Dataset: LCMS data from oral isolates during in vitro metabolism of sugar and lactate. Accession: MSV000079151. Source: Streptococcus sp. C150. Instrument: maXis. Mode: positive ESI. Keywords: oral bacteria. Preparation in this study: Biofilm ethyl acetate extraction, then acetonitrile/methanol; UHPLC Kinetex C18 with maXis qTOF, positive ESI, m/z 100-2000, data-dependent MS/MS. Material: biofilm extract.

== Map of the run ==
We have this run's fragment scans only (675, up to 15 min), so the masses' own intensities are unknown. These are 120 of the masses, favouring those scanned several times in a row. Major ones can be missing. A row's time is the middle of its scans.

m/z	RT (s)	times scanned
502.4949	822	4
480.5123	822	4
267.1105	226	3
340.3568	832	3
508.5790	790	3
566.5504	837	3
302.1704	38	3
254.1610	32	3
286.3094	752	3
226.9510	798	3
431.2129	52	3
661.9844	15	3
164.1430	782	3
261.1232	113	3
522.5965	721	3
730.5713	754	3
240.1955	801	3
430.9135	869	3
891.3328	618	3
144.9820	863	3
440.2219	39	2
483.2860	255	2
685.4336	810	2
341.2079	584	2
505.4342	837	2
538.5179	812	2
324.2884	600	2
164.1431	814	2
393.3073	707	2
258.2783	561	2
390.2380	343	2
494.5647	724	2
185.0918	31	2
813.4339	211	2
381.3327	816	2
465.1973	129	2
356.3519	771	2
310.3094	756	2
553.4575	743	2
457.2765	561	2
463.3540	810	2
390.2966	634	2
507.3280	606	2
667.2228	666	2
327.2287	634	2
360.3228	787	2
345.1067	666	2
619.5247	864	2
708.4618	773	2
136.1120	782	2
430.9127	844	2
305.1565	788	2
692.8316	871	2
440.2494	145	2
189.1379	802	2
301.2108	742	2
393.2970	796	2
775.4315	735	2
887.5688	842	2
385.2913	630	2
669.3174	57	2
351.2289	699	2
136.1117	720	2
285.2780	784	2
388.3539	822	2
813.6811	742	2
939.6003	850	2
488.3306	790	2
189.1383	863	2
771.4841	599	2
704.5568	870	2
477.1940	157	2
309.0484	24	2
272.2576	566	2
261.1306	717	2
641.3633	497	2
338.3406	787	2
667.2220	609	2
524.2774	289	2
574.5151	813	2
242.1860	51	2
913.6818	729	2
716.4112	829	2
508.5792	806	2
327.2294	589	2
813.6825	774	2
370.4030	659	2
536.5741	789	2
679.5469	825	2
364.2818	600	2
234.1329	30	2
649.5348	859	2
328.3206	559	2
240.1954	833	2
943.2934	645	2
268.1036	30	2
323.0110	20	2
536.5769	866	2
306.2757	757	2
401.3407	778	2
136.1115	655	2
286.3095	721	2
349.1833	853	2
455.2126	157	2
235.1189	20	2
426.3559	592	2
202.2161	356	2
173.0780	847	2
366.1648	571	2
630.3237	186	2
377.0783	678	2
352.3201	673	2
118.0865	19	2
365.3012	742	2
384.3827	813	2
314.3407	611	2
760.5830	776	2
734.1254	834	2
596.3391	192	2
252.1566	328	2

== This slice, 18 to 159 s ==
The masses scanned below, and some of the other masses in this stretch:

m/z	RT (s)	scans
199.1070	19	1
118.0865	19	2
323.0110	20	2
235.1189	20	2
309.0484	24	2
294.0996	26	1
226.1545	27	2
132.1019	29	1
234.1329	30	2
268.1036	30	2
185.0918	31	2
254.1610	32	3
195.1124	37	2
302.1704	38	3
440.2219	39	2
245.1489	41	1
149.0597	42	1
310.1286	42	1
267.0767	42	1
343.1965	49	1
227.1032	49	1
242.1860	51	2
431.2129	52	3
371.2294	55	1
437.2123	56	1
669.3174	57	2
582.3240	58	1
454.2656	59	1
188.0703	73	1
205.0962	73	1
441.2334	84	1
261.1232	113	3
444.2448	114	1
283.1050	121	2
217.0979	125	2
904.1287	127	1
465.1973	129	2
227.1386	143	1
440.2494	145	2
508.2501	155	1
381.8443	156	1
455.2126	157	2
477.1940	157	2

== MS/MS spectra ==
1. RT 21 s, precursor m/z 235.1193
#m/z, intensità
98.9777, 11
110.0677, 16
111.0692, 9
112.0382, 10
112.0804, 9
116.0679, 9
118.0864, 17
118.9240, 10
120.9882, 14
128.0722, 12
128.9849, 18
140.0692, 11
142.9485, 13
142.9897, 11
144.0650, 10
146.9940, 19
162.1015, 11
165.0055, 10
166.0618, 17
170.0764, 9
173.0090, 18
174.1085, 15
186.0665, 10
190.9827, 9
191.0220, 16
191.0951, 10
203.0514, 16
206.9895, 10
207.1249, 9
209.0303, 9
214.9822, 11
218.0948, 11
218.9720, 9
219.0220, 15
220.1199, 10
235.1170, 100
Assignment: Ion formula probably C11H15N4O2+. This scan alone may not settle the call.

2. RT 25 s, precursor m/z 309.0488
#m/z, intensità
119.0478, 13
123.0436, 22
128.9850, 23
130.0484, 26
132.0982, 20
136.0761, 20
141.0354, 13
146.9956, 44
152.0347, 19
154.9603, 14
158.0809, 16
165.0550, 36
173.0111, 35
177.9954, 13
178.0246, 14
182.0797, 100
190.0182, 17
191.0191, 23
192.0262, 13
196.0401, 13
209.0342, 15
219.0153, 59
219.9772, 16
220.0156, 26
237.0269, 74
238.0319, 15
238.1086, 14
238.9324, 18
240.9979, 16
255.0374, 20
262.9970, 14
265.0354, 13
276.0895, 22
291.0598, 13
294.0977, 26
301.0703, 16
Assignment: Reads as metal adduct ion. This scan alone may not settle the call. Estimated probability 0.53.

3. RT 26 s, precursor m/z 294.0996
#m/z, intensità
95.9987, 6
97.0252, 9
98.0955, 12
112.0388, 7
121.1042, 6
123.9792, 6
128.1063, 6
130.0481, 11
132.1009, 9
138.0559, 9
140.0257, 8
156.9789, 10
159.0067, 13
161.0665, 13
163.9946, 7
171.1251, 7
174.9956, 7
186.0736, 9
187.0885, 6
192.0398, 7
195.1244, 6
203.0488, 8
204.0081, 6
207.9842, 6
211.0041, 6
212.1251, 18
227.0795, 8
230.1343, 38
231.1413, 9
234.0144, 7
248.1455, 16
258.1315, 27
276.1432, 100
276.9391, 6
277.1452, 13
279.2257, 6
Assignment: Fragments with one fitting formula: 98.0955 C6H12N+. No formula scored well. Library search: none.

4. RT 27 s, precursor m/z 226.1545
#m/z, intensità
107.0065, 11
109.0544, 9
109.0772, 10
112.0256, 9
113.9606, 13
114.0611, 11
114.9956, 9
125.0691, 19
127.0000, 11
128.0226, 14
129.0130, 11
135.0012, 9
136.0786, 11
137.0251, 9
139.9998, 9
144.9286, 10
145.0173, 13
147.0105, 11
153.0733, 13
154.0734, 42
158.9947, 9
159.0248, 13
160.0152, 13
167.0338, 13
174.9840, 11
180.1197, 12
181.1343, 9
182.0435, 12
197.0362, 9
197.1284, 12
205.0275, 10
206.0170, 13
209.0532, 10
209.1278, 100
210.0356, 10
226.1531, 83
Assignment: Ion formula C11H20N3O2+; adduct and structure open. This scan alone may not settle the call.

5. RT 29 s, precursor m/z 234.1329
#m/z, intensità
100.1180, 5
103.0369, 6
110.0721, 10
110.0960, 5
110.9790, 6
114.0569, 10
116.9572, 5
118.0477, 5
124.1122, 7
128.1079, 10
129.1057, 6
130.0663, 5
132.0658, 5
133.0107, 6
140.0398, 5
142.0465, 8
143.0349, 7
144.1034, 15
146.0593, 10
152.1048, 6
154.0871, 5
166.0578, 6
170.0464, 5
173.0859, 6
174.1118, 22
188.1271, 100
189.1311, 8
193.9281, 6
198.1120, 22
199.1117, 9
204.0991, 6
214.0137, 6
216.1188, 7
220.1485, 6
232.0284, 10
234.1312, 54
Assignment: Ion formula C10H20NO5+; adduct and structure open. This scan alone may not settle the call. Estimated probability 0.91.
Peak assignments:
m/z 234.1312 C10H20NO5+ (precursor)
m/z 198.1120 C10H16NO3+ (2 H2O lost)
m/z 188.1271 C9H18NO3+ (CH2O2 lost)
m/z 174.1118 C8H16NO3+ (C2H4O2 lost)
m/z 154.0871 C8H12NO2+
m/z 152.1048 C9H14NO+
m/z 146.0593 C9H8NO+
m/z 144.1034 C7H14NO2+ (C3H6O3 lost)
m/z 132.0658 C5H10NO3+
m/z 130.0663 C9H8N+
m/z 128.1079 C7H14NO+
m/z 124.1122 C8H14N+
m/z 110.0960 C7H12N+
m/z 103.0369 C4H7O3+

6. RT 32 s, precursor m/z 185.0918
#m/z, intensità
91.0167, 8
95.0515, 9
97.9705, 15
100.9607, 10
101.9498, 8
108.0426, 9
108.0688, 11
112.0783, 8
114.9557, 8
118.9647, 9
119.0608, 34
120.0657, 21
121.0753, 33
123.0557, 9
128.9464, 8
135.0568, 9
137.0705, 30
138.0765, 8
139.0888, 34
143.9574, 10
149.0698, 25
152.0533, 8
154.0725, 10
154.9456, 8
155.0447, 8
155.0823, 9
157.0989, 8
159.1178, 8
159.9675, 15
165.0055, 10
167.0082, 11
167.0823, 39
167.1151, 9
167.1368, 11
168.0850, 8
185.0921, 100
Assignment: Ion formula probably C8H13N2O3+.

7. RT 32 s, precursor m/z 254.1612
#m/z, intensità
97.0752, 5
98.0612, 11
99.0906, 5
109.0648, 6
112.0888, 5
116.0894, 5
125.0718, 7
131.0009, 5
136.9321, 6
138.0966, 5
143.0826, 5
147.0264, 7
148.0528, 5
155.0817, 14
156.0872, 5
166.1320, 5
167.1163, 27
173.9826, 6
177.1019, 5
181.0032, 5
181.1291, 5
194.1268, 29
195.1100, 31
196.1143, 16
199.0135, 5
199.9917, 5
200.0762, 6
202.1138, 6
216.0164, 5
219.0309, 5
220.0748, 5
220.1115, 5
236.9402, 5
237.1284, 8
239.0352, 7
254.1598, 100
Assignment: [M+H]+ of C11H19N5O2; a weak lead is Verpacamide A, NC(N)=NCCCC1NC(=O)C2CCCN2C1=O or something close to it. Estimated probability 0.61. Class: Carboxylic acids and derivatives. This scan alone may not settle the call.
Peak assignments:
m/z 254.1598 C11H20N5O2+ (precursor)
m/z 194.1268 C10H16N3O+ (CH4N2O lost)
m/z 177.1019 C10H13N2O+ (CH7N3O lost)
m/z 166.1320 C9H16N3+ (C2H4N2O2 lost)
m/z 155.0817 C7H11N2O2+ (C4H9N3 lost)
m/z 143.0826 C6H11N2O2+
m/z 125.0718 C6H9N2O+
m/z 109.0648 C7H9O+
m/z 99.0906 C5H11N2+
m/z 98.0612 C5H8NO+
m/z 97.0752 C5H9N2+

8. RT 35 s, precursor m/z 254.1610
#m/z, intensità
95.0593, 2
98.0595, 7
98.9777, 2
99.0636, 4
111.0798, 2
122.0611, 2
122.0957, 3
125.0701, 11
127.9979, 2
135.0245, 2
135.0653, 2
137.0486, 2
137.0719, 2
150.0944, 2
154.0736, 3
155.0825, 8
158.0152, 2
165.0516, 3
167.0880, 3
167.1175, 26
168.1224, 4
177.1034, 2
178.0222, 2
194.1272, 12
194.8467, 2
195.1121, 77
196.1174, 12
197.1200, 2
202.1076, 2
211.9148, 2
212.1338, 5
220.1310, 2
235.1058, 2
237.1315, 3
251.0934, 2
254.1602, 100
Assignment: [M+H]+ of C11H19N5O2; a weak lead is Verpacamide A, NC(N)=NCCCC1NC(=O)C2CCCN2C1=O or something close to it. Estimated probability 0.59. Class: Carboxylic acids and derivatives. This scan alone may not settle the call.
Peak assignments:
m/z 254.1602 C11H20N5O2+ (precursor)
m/z 195.1121 C10H15N2O2+ (CH5N3 lost)
m/z 194.1272 C10H16N3O+ (CH4N2O lost)
m/z 167.1175 C9H15N2O+ (C2H5N3O lost)
m/z 155.0825 C7H11N2O2+ (C4H9N3 lost)
m/z 125.0701 C6H9N2O+
m/z 98.0595 C5H8NO+

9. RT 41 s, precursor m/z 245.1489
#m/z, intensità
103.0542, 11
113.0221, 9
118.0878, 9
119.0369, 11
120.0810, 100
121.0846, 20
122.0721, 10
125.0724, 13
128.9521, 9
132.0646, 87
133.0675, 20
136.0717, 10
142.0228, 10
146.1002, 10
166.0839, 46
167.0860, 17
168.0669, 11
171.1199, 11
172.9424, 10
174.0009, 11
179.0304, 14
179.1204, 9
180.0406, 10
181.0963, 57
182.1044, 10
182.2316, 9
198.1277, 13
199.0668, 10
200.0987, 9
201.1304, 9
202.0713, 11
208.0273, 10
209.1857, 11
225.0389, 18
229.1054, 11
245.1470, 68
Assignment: Fragments with one fitting formula: 132.0646 C5H10NO3+, 125.0724 C6H9N2O+, 118.0878 C5H12NO2+. Ranked ion formulas (unconfirmed): C11H21N2O4+, score 0.17. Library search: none.

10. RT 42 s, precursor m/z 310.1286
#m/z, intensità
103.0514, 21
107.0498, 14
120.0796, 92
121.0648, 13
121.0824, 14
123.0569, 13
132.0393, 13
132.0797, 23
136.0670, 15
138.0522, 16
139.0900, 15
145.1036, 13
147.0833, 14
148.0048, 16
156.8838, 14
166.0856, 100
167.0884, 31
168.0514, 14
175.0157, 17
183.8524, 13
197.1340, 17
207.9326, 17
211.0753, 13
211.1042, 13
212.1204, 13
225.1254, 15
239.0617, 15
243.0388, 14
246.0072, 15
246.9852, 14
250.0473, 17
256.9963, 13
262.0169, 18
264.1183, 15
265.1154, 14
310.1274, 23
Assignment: Ion formula probably C15H20NO6+. Some main peaks are unassigned, so the spectrum may be mixed.

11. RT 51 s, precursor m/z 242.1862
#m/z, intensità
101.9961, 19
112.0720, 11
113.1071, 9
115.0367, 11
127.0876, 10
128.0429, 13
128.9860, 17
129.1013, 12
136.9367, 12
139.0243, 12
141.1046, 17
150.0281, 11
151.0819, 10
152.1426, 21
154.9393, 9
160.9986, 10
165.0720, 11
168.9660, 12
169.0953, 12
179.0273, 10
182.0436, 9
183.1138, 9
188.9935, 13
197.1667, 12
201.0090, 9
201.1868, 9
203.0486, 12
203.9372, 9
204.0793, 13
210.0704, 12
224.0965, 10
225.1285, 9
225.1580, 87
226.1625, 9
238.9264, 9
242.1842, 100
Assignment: Ion formula probably C12H24N3O2+. This scan alone may not settle the call.

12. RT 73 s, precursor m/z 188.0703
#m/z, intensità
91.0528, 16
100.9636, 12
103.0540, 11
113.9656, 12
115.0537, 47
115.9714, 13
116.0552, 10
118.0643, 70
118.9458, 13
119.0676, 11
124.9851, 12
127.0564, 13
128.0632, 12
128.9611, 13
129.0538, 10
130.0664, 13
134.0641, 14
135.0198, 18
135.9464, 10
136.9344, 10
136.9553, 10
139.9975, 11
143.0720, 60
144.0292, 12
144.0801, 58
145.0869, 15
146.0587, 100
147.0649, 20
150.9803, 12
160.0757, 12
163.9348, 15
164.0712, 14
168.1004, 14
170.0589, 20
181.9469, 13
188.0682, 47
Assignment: Ion formula C11H10NO2+; adduct and structure open. Estimated probability 0.99.
Peak assignments:
m/z 188.0682 C11H10NO2+ (precursor)
m/z 170.0589 C11H8NO+ (H2O lost)
m/z 160.0757 C10H10NO+ (CO lost)
m/z 146.0587 C9H8NO+ (C2H2O lost)
m/z 144.0801 C10H10N+ (CO2 lost)
m/z 130.0664 C9H8N+ (C2H2O2 lost)
m/z 118.0643 C8H8N+ (C3H2O2 lost)
m/z 115.0537 C9H7+ (C2H3NO2 lost)
m/z 103.0540 C8H7+ (C3H3NO2 lost)
m/z 91.0528 C7H7+ (C4H3NO2 lost)

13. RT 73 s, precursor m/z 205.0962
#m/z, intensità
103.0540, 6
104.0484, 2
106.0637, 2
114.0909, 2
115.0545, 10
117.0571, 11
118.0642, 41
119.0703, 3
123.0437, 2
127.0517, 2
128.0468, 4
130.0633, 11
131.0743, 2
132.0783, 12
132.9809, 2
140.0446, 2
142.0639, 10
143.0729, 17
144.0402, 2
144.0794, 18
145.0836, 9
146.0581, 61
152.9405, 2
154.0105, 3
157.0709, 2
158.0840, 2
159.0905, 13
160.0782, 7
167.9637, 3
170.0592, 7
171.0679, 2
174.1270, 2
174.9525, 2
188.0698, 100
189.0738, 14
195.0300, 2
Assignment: Formula C11H12N2O2, ion [M+H]+. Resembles Tryptophan (NC(Cc1c[nH]c2ccccc12)C(=O)O) but not peak for peak; possibly an isomer. (Organoheterocyclic compounds > Indoles and derivatives).
Peak assignments:
m/z 188.0698 C11H10NO2+ (NH3 lost)
m/z 170.0592 C11H8NO+ (H2O + NH3 lost)
m/z 159.0905 C10H11N2+ (CH2O2 lost)
m/z 146.0581 C9H8NO+ (C2H5NO lost)
m/z 144.0794 C10H10N+ (CH3NO2 lost)
m/z 142.0639 C10H8N+ (CH5NO2 lost)
m/z 130.0633 C9H8N+ (C2H5NO2 lost)
m/z 118.0642 C8H8N+ (C3H5NO2 lost)
m/z 115.0545 C9H7+ (C2H6N2O2 lost)

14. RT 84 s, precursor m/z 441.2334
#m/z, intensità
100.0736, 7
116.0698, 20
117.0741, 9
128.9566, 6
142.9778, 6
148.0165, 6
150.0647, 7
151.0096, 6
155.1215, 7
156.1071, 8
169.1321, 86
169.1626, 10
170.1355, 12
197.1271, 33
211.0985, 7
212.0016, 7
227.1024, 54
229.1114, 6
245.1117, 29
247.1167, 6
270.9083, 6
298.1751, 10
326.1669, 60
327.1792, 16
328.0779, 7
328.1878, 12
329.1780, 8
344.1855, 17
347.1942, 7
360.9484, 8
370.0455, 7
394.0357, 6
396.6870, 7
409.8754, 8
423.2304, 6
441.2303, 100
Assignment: C20H33N4O7+; most likely C20H32N4O7 as [M+H]+. No structure assigned. This scan alone may not settle the call. Estimated probability 0.78.
Peak assignments:
m/z 441.2303 C20H33N4O7+ (precursor)
m/z 329.1780 C14H25N4O5+
m/z 328.1878 C15H26N3O5+
m/z 326.1669 C15H24N3O5+
m/z 298.1751 C14H24N3O4+
m/z 245.1117 C10H17N2O5+
m/z 229.1114 C5H17N4O6+
m/z 227.1024 C10H15N2O4+
m/z 197.1271 C10H17N2O2+
m/z 169.1321 C9H17N2O+
m/z 150.0647 C7H8N3O+
m/z 116.0698 C5H10NO2+
Candidates for C20H32N4O7 [M+H]+, with the chance of each:
0.16 CC(C)C(NC(=O)C1CCCN1)C(=O)NC(CCC(=O)O)C(=O)N1CCCC1C(=O)O (in silico)
0.84 none of these

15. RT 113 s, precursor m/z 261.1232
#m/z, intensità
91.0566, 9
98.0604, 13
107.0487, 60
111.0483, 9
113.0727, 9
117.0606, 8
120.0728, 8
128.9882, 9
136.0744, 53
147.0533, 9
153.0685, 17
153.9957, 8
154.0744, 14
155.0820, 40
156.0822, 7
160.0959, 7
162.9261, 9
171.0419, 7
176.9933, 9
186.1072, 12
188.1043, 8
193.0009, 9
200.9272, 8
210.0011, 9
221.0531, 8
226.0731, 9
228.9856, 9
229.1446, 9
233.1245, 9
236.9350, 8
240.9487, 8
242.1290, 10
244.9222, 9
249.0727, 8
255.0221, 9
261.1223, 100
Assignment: [M+H]+ of C14H16N2O3; a weak lead is cyclo(tyrosyl-prolyl), O=C1NC(Cc2ccc(O)cc2)C(=O)N2CCCC12 or something close to it.

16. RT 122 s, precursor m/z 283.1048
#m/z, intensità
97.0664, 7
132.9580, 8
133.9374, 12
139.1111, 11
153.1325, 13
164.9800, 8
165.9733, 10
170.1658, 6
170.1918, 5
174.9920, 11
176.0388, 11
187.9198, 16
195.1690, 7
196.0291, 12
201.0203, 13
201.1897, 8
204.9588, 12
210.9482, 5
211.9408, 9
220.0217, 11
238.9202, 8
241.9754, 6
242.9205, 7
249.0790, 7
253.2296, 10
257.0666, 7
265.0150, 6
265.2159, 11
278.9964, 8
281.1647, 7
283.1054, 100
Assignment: Ion formula probably C14H16N2NaO3+. Another ion of the same compound would help confirm this.

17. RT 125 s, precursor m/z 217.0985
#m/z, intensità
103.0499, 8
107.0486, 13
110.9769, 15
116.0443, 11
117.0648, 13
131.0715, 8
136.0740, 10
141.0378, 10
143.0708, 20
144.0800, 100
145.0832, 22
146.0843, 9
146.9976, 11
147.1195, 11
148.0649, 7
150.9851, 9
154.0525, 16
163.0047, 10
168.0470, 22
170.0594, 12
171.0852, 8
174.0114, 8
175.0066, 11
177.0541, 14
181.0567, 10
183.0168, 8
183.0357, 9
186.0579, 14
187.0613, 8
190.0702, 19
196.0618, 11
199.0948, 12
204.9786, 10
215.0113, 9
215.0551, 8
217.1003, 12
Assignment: Ion formula probably C12H13N2O2+. This scan alone may not settle the call.

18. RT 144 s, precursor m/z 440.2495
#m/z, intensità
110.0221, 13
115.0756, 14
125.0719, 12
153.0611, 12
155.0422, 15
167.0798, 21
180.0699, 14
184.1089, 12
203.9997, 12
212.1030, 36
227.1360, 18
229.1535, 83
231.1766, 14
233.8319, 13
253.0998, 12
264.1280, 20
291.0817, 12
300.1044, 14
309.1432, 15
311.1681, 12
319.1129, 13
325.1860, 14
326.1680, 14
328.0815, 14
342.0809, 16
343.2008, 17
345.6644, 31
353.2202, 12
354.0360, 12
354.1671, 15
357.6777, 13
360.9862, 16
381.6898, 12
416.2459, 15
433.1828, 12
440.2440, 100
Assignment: C20H34N5O6+; most likely C20H33N5O6 as [M+H]+. No structure assigned. This scan alone may not settle the call. Estimated probability 0.75.
Peak assignments:
m/z 354.1671 C16H24N3O6+ (C4H10N2 lost)
m/z 326.1680 C15H24N3O5+
m/z 325.1860 C15H25N4O4+
m/z 311.1681 C14H23N4O4+
m/z 309.1432 C15H21N2O5+
m/z 264.1280 C8H18N5O5+
m/z 231.1766 C16H23O+
m/z 229.1535 C11H21N2O3+
m/z 212.1030 C9H14N3O3+
m/z 125.0719 C6H9N2O+
m/z 115.0756 C6H11O2+

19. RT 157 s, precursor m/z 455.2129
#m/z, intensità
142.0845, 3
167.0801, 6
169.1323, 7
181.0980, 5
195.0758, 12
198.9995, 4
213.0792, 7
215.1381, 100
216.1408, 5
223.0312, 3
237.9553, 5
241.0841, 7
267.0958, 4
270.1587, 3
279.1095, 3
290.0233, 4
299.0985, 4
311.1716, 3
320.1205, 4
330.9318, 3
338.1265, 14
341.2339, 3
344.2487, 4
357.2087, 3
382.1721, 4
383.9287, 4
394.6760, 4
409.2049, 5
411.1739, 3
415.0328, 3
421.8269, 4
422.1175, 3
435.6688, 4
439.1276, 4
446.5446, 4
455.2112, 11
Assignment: Ion formula probably C20H31N4O8+. This scan alone may not settle the call. Estimated probability 0.61.
Peak assignments:
m/z 455.2112 C20H31N4O8+ (precursor)
m/z 409.2049 C19H29N4O6+ (CH2O2 lost)
m/z 215.1381 C10H19N2O3+
m/z 195.0758 C9H11N2O3+
m/z 181.0980 C9H13N2O2+
m/z 169.1323 C9H17N2O+
m/z 167.0801 C8H11N2O2+
Candidates for C20H30N4O8 [M+H]+, with the chance of each:
0.12 CC(C)C(NC(=O)C1CCCN1C(=O)C(CCC(=O)O)NC(=O)C1CCC(=O)N1)C(=O)O (in silico)
0.88 none of these

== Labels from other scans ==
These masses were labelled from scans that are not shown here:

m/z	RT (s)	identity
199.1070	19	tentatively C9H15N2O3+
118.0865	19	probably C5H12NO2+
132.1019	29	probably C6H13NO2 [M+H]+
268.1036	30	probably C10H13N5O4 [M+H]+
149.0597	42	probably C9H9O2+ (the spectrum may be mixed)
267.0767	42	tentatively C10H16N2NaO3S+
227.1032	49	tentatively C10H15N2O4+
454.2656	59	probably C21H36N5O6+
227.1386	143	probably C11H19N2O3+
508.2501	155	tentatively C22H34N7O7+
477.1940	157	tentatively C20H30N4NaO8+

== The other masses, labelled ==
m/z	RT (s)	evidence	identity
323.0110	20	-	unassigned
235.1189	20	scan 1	tentatively C11H15N4O2+
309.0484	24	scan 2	probably a metal adduct ion
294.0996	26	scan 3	unassigned
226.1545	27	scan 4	probably C11H20N3O2+
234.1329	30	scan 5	probably C10H20NO5+
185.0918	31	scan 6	tentatively C8H13N2O3+
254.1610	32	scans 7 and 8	tentatively Verpacamide A or an isomer, C11H19N5O2 [M+H]+
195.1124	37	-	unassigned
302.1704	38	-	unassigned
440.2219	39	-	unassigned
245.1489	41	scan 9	unassigned
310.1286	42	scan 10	tentatively C15H20NO6+ (the spectrum may be mixed)
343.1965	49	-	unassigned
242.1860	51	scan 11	tentatively C12H24N3O2+
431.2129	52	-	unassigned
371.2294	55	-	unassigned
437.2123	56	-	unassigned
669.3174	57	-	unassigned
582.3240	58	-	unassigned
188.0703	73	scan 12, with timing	probably [M+H-NH3]+ of the molecule that gives 205.0962 (tentatively Tryptophan or an isomer)
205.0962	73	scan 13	tentatively Tryptophan or an isomer, C11H12N2O2 [M+H]+
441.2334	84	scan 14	probably C20H32N4O7 [M+H]+
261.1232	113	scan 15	tentatively cyclo(tyrosyl-prolyl) or an isomer, C14H16N2O3 [M+H]+
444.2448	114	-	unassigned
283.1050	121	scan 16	tentatively C14H16N2NaO3+
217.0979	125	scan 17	tentatively C12H13N2O2+
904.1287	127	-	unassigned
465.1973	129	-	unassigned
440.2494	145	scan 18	probably C20H33N5O6 [M+H]+
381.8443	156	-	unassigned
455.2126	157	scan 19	tentatively C20H31N4O8+

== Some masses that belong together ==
- At 73 s, 2 masses probably come from one molecule, tentatively Tryptophan or an isomer (C11H12N2O2): 205.0962 [M+H]+ and 188.0703 [M+H-NH3]+.